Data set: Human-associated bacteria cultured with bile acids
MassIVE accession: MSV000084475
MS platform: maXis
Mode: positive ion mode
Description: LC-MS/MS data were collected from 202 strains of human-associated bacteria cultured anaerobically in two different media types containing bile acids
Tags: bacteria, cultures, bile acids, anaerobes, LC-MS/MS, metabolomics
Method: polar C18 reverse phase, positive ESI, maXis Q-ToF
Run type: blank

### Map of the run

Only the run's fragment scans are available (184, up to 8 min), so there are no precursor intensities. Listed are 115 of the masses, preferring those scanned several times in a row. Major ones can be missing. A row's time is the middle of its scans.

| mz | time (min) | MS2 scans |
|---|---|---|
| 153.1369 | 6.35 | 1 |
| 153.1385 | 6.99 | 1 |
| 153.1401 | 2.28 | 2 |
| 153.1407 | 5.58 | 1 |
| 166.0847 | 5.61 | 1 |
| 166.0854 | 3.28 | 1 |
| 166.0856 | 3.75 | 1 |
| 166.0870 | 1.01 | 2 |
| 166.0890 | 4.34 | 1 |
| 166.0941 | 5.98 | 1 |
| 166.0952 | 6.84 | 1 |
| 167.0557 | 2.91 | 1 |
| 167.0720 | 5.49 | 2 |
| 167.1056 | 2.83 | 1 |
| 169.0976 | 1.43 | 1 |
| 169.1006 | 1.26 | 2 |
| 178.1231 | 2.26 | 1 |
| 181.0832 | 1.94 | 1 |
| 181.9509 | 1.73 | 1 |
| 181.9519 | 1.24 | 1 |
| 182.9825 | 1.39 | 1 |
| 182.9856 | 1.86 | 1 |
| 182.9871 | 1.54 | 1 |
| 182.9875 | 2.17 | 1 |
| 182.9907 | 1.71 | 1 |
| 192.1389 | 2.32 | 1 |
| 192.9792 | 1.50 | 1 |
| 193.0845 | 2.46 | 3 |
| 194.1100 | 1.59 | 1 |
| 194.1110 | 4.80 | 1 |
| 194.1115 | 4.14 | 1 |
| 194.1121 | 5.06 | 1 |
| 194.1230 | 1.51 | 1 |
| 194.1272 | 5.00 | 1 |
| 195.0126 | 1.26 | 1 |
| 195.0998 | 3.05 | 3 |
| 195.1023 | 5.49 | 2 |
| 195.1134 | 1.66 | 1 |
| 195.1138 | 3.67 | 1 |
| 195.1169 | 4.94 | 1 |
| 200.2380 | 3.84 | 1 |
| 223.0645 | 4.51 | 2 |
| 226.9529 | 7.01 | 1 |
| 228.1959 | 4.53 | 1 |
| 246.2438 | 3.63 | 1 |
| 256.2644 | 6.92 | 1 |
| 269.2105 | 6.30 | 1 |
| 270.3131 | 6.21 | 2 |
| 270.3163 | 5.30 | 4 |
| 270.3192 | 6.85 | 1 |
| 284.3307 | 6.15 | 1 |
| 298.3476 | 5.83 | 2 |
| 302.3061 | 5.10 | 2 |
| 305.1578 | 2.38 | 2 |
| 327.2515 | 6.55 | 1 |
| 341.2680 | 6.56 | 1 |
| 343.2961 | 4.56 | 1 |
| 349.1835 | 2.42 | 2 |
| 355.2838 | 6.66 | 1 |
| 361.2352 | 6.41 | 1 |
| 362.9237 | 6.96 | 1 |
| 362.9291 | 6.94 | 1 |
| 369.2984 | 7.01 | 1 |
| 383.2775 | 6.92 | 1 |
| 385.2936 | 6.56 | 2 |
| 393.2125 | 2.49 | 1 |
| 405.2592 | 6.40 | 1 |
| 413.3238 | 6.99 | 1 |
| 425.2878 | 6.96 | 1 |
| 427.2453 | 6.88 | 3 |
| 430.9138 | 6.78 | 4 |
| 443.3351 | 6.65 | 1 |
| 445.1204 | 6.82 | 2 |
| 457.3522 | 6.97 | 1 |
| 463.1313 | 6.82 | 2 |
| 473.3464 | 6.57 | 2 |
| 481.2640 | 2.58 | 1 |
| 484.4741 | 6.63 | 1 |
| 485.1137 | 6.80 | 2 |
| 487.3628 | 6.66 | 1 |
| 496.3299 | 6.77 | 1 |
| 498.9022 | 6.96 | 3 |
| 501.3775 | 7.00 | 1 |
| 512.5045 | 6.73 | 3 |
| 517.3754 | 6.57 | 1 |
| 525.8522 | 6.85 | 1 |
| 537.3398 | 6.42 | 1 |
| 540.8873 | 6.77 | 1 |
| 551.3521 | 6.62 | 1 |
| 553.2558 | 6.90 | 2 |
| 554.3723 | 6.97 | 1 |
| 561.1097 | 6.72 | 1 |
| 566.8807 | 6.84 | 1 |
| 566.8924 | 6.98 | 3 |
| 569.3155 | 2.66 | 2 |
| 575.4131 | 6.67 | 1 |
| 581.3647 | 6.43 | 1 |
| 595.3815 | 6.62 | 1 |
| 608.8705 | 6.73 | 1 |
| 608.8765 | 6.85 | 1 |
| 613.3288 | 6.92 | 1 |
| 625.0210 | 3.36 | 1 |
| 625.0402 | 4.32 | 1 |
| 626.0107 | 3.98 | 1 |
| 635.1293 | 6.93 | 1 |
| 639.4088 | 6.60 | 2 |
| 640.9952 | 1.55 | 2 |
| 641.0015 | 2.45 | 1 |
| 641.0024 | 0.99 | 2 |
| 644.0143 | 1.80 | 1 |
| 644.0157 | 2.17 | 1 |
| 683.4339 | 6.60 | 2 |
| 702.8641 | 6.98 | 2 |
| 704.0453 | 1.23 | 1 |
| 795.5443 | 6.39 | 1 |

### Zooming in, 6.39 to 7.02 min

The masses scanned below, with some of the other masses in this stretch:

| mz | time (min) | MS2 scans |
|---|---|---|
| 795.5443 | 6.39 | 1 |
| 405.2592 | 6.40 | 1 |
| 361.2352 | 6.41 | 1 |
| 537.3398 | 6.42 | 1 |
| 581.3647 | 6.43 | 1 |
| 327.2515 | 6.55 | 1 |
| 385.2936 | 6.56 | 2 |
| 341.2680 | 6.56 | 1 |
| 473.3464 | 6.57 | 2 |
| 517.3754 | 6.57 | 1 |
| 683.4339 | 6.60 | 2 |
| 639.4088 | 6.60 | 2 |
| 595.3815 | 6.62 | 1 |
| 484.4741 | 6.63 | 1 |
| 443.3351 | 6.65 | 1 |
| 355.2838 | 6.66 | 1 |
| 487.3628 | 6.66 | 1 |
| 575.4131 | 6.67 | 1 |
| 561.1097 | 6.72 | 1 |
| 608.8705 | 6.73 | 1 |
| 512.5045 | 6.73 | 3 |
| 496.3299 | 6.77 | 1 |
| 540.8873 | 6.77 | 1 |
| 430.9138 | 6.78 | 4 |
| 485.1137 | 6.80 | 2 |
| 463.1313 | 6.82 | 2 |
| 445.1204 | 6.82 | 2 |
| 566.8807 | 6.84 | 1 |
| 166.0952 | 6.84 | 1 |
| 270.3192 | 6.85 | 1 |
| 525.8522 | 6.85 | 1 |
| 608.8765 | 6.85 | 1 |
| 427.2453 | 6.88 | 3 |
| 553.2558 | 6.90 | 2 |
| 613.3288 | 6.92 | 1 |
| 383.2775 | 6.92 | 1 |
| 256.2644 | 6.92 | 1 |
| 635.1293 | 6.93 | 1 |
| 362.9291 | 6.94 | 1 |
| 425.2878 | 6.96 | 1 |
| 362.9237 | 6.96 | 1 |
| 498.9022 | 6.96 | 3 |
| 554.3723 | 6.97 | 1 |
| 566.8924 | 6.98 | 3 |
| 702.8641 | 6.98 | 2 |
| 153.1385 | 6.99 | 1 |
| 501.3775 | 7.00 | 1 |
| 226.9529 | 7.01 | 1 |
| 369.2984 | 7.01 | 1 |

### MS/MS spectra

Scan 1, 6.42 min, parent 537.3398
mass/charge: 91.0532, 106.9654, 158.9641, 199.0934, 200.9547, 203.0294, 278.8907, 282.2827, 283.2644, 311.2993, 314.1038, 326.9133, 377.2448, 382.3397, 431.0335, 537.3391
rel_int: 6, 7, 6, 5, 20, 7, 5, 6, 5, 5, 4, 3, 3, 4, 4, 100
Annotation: Tentative composition C28H50NaO8+. A better scan would help confirm this.

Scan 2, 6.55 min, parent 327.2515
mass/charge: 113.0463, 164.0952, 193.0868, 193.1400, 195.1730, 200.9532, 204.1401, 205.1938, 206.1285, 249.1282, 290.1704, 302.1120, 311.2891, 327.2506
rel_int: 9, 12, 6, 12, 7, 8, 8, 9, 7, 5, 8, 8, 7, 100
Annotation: Tentative composition C18H32N4Na+. This ion alone may not settle the call.

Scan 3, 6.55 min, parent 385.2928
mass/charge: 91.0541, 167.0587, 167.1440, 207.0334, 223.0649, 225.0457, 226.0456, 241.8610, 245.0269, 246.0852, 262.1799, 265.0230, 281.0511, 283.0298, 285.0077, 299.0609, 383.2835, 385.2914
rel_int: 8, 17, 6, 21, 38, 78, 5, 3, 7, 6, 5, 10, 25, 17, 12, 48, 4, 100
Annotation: Low-mass fragments fit 167.1440 C11H19O+, 91.0541 C7H7+.

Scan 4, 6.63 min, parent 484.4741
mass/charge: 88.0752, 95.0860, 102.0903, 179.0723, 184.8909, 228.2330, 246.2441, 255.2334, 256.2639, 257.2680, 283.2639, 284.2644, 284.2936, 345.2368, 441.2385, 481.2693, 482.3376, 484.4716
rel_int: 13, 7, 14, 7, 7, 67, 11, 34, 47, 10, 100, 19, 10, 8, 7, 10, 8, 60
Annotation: Tentative composition C30H62NO3+. Estimated probability 0.75.
Fragment ions:
88.0752 = C4H10NO+
95.0860 = C7H11+
228.2330 = C14H30NO+
246.2441 = C14H32NO2+
256.2639 = C16H34NO+
283.2639 = C18H35O2+
284.2936 = C18H38NO+
484.4716 = precursor

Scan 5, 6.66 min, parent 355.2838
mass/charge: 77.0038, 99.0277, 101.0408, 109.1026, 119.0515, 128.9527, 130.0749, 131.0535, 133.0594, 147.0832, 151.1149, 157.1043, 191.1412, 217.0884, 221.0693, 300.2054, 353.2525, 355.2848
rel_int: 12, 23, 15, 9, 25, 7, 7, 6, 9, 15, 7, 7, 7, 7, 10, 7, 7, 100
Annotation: Tentative composition C21H39O4+. A better scan would help confirm this. Much of the strong signal is not assigned to this ion.

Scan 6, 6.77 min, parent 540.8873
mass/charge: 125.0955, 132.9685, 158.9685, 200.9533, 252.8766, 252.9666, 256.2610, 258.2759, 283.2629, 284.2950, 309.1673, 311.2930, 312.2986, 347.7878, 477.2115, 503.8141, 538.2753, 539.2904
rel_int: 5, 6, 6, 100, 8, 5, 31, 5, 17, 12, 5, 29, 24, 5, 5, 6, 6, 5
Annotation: Reads as inorganic or metal-containing ion. A better scan would help confirm this. Estimated probability 0.60.

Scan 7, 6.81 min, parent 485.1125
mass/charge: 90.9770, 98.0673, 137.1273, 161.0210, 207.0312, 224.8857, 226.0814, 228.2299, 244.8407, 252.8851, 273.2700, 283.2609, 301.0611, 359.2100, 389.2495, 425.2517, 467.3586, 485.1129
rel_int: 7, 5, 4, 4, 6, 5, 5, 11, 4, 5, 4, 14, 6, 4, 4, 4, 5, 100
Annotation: Tentative composition C23H21F3N2NaO3S+. This ion alone may not settle the call.

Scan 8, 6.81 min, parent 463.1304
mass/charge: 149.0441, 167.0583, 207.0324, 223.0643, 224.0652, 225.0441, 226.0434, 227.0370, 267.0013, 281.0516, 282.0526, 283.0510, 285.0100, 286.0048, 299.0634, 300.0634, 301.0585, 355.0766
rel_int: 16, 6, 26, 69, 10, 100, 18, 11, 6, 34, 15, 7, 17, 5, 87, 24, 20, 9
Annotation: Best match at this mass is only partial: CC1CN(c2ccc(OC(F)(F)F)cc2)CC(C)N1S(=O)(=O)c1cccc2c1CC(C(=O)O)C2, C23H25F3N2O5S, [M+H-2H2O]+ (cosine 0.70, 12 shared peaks).

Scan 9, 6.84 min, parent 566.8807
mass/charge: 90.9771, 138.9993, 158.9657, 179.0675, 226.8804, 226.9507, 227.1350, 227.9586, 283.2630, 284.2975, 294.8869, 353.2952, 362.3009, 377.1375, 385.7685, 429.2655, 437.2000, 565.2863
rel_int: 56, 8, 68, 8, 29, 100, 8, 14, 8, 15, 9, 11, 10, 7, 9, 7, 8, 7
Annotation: Reads as inorganic or metal-containing ion. A better scan would help confirm this. Estimated probability 0.78.

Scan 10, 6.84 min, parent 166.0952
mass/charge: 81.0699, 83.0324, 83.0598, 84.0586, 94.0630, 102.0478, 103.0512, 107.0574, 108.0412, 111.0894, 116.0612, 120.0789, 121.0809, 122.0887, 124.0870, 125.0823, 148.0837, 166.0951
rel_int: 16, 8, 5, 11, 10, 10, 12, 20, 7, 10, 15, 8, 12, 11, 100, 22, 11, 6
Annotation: Mass differences fit H2O to 148.0837. Low-mass fragments fit 83.0598 C4H7N2+.

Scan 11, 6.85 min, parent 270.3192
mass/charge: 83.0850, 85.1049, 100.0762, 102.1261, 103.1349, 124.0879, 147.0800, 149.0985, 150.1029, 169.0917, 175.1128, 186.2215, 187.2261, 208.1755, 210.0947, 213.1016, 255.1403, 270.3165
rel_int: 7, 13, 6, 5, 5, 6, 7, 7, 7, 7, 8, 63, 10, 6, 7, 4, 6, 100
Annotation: Unknown.

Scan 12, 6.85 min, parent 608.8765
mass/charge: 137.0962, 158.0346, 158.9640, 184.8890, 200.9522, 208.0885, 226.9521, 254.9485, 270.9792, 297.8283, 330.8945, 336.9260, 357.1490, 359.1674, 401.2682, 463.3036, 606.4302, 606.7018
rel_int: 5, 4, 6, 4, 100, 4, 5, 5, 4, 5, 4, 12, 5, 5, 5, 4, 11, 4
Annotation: Reads as inorganic or metal-containing ion. A better scan would help confirm this. Estimated probability 0.78.

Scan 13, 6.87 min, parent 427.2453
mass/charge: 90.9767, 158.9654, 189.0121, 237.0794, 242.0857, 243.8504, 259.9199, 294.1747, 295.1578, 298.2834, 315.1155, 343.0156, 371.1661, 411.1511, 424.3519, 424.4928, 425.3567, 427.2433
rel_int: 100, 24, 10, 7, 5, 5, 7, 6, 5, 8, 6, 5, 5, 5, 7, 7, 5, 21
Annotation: Tentative composition C24H36NaO5+. A better scan would help confirm this. Much of the strong signal is not assigned to this ion.

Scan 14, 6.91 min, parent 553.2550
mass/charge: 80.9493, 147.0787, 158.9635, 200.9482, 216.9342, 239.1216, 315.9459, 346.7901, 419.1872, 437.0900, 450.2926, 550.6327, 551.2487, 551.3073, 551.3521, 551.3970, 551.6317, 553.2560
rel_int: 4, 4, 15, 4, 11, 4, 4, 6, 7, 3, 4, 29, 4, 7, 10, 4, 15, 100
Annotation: Tentative composition C33H38NaO6+.

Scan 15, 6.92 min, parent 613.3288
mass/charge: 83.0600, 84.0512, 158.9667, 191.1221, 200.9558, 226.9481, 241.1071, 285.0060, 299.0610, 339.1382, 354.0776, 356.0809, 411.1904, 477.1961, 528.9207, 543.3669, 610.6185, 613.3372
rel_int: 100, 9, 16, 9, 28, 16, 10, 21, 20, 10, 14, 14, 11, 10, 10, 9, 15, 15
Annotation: Tentative composition C34H37N12+. A better scan would help confirm this. Estimated probability 0.74.
Fragment ions:
83.0600 = C4H7N2+
411.1904 = C22H21N9+•

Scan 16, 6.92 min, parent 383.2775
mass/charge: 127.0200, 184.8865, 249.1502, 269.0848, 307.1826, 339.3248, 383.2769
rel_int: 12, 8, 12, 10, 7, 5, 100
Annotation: Tentative composition C22H39O5+. A better scan would help confirm this.

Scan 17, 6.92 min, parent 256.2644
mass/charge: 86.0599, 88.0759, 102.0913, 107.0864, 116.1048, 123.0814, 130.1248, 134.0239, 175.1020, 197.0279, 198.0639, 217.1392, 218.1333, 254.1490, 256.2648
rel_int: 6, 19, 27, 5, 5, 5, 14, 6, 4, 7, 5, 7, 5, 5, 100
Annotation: C16H34NO+; most likely C16H33NO as [M+H]+. No structure assigned.

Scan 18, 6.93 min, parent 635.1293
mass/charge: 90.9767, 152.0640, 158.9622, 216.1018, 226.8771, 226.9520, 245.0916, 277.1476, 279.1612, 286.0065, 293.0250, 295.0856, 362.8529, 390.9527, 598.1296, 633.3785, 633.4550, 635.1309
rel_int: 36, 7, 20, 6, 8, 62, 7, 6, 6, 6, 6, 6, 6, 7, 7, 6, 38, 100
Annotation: Reads as inorganic or metal-containing ion. A better scan would help confirm this. Estimated probability 0.77.

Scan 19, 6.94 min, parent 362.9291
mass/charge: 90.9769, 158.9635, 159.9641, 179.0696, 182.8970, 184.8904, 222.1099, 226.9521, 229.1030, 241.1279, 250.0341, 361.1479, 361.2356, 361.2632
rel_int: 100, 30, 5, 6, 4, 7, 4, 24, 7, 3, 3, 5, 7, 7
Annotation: Reads as salt cluster ion. Estimated probability 0.80.

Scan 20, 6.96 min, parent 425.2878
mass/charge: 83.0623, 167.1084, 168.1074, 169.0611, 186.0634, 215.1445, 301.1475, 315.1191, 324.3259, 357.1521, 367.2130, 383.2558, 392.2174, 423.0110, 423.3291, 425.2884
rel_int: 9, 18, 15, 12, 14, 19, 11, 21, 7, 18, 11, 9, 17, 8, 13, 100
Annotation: Tentative composition C22H42NaO6+. A better scan would help confirm this.

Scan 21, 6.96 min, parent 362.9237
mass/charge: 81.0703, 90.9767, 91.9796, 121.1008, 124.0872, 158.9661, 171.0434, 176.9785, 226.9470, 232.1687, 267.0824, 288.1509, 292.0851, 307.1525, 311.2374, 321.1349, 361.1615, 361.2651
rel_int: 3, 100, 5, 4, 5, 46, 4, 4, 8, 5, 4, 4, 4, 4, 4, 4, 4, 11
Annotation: Reads as salt cluster ion. Estimated probability 0.80.

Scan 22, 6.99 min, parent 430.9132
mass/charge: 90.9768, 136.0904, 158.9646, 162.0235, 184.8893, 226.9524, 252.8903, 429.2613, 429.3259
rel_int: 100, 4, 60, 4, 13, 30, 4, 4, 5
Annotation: Reads as salt cluster ion. Estimated probability 0.84.

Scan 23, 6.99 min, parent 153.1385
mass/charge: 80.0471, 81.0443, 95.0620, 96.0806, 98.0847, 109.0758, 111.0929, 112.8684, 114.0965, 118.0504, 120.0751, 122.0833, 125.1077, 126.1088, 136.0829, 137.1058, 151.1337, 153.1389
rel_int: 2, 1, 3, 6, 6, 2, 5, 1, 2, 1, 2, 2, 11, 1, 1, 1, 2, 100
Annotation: The ion is C9H17N2+. Estimated probability 0.98. Class: Azepanes. A better scan would help confirm this.
Fragment ions:
81.0443 = C4H5N2+
96.0806 = C6H10N+
109.0758 = C6H9N2+
125.1077 = C7H13N2+

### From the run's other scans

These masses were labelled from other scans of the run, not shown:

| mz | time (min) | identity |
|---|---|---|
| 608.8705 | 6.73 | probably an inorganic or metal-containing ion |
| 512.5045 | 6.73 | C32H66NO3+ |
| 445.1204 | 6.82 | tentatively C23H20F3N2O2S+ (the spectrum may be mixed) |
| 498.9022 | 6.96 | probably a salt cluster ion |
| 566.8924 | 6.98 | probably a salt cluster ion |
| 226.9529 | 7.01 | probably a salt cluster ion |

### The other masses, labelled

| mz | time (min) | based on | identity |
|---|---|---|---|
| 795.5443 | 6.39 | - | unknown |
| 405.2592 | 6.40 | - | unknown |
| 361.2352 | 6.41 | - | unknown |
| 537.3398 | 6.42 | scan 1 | tentatively C28H50NaO8+ |
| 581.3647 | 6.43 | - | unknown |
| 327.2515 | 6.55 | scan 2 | tentatively C18H32N4Na+ |
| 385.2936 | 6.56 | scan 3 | unknown |
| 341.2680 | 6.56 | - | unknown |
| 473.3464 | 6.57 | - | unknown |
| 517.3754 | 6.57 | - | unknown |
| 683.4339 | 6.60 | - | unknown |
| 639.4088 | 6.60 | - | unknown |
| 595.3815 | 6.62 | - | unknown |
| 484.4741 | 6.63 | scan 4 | tentatively C30H62NO3+ |
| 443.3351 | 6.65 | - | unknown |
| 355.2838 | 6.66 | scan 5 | tentatively C21H39O4+ (the spectrum may be mixed) |
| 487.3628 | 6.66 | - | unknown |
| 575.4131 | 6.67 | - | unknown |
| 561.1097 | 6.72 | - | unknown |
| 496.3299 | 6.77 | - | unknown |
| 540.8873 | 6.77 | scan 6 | probably an inorganic or metal-containing ion |
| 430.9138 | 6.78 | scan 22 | probably a salt cluster ion |
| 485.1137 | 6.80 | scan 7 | tentatively C23H21F3N2NaO3S+ |
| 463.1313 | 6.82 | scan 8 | unknown |
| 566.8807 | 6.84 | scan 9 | probably an inorganic or metal-containing ion |
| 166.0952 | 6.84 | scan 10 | unknown |
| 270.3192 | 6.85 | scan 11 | unknown |
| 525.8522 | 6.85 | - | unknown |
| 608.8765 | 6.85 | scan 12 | probably an inorganic or metal-containing ion |
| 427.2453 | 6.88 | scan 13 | tentatively C24H36NaO5+ (the spectrum may be mixed) |
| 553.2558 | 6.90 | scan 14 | tentatively C33H38NaO6+ |
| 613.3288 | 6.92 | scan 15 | tentatively C34H37N12+ |
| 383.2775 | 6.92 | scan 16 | tentatively C22H39O5+ |
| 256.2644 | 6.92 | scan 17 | probably C16H33NO [M+H]+ |
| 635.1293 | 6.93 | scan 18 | probably an inorganic or metal-containing ion |
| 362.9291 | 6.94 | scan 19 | probably a salt cluster ion |
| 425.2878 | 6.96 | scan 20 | tentatively C22H42NaO6+ |
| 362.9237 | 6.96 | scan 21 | probably a salt cluster ion |
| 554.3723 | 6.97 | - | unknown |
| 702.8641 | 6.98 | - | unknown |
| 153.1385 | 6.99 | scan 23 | probably C9H17N2+ |
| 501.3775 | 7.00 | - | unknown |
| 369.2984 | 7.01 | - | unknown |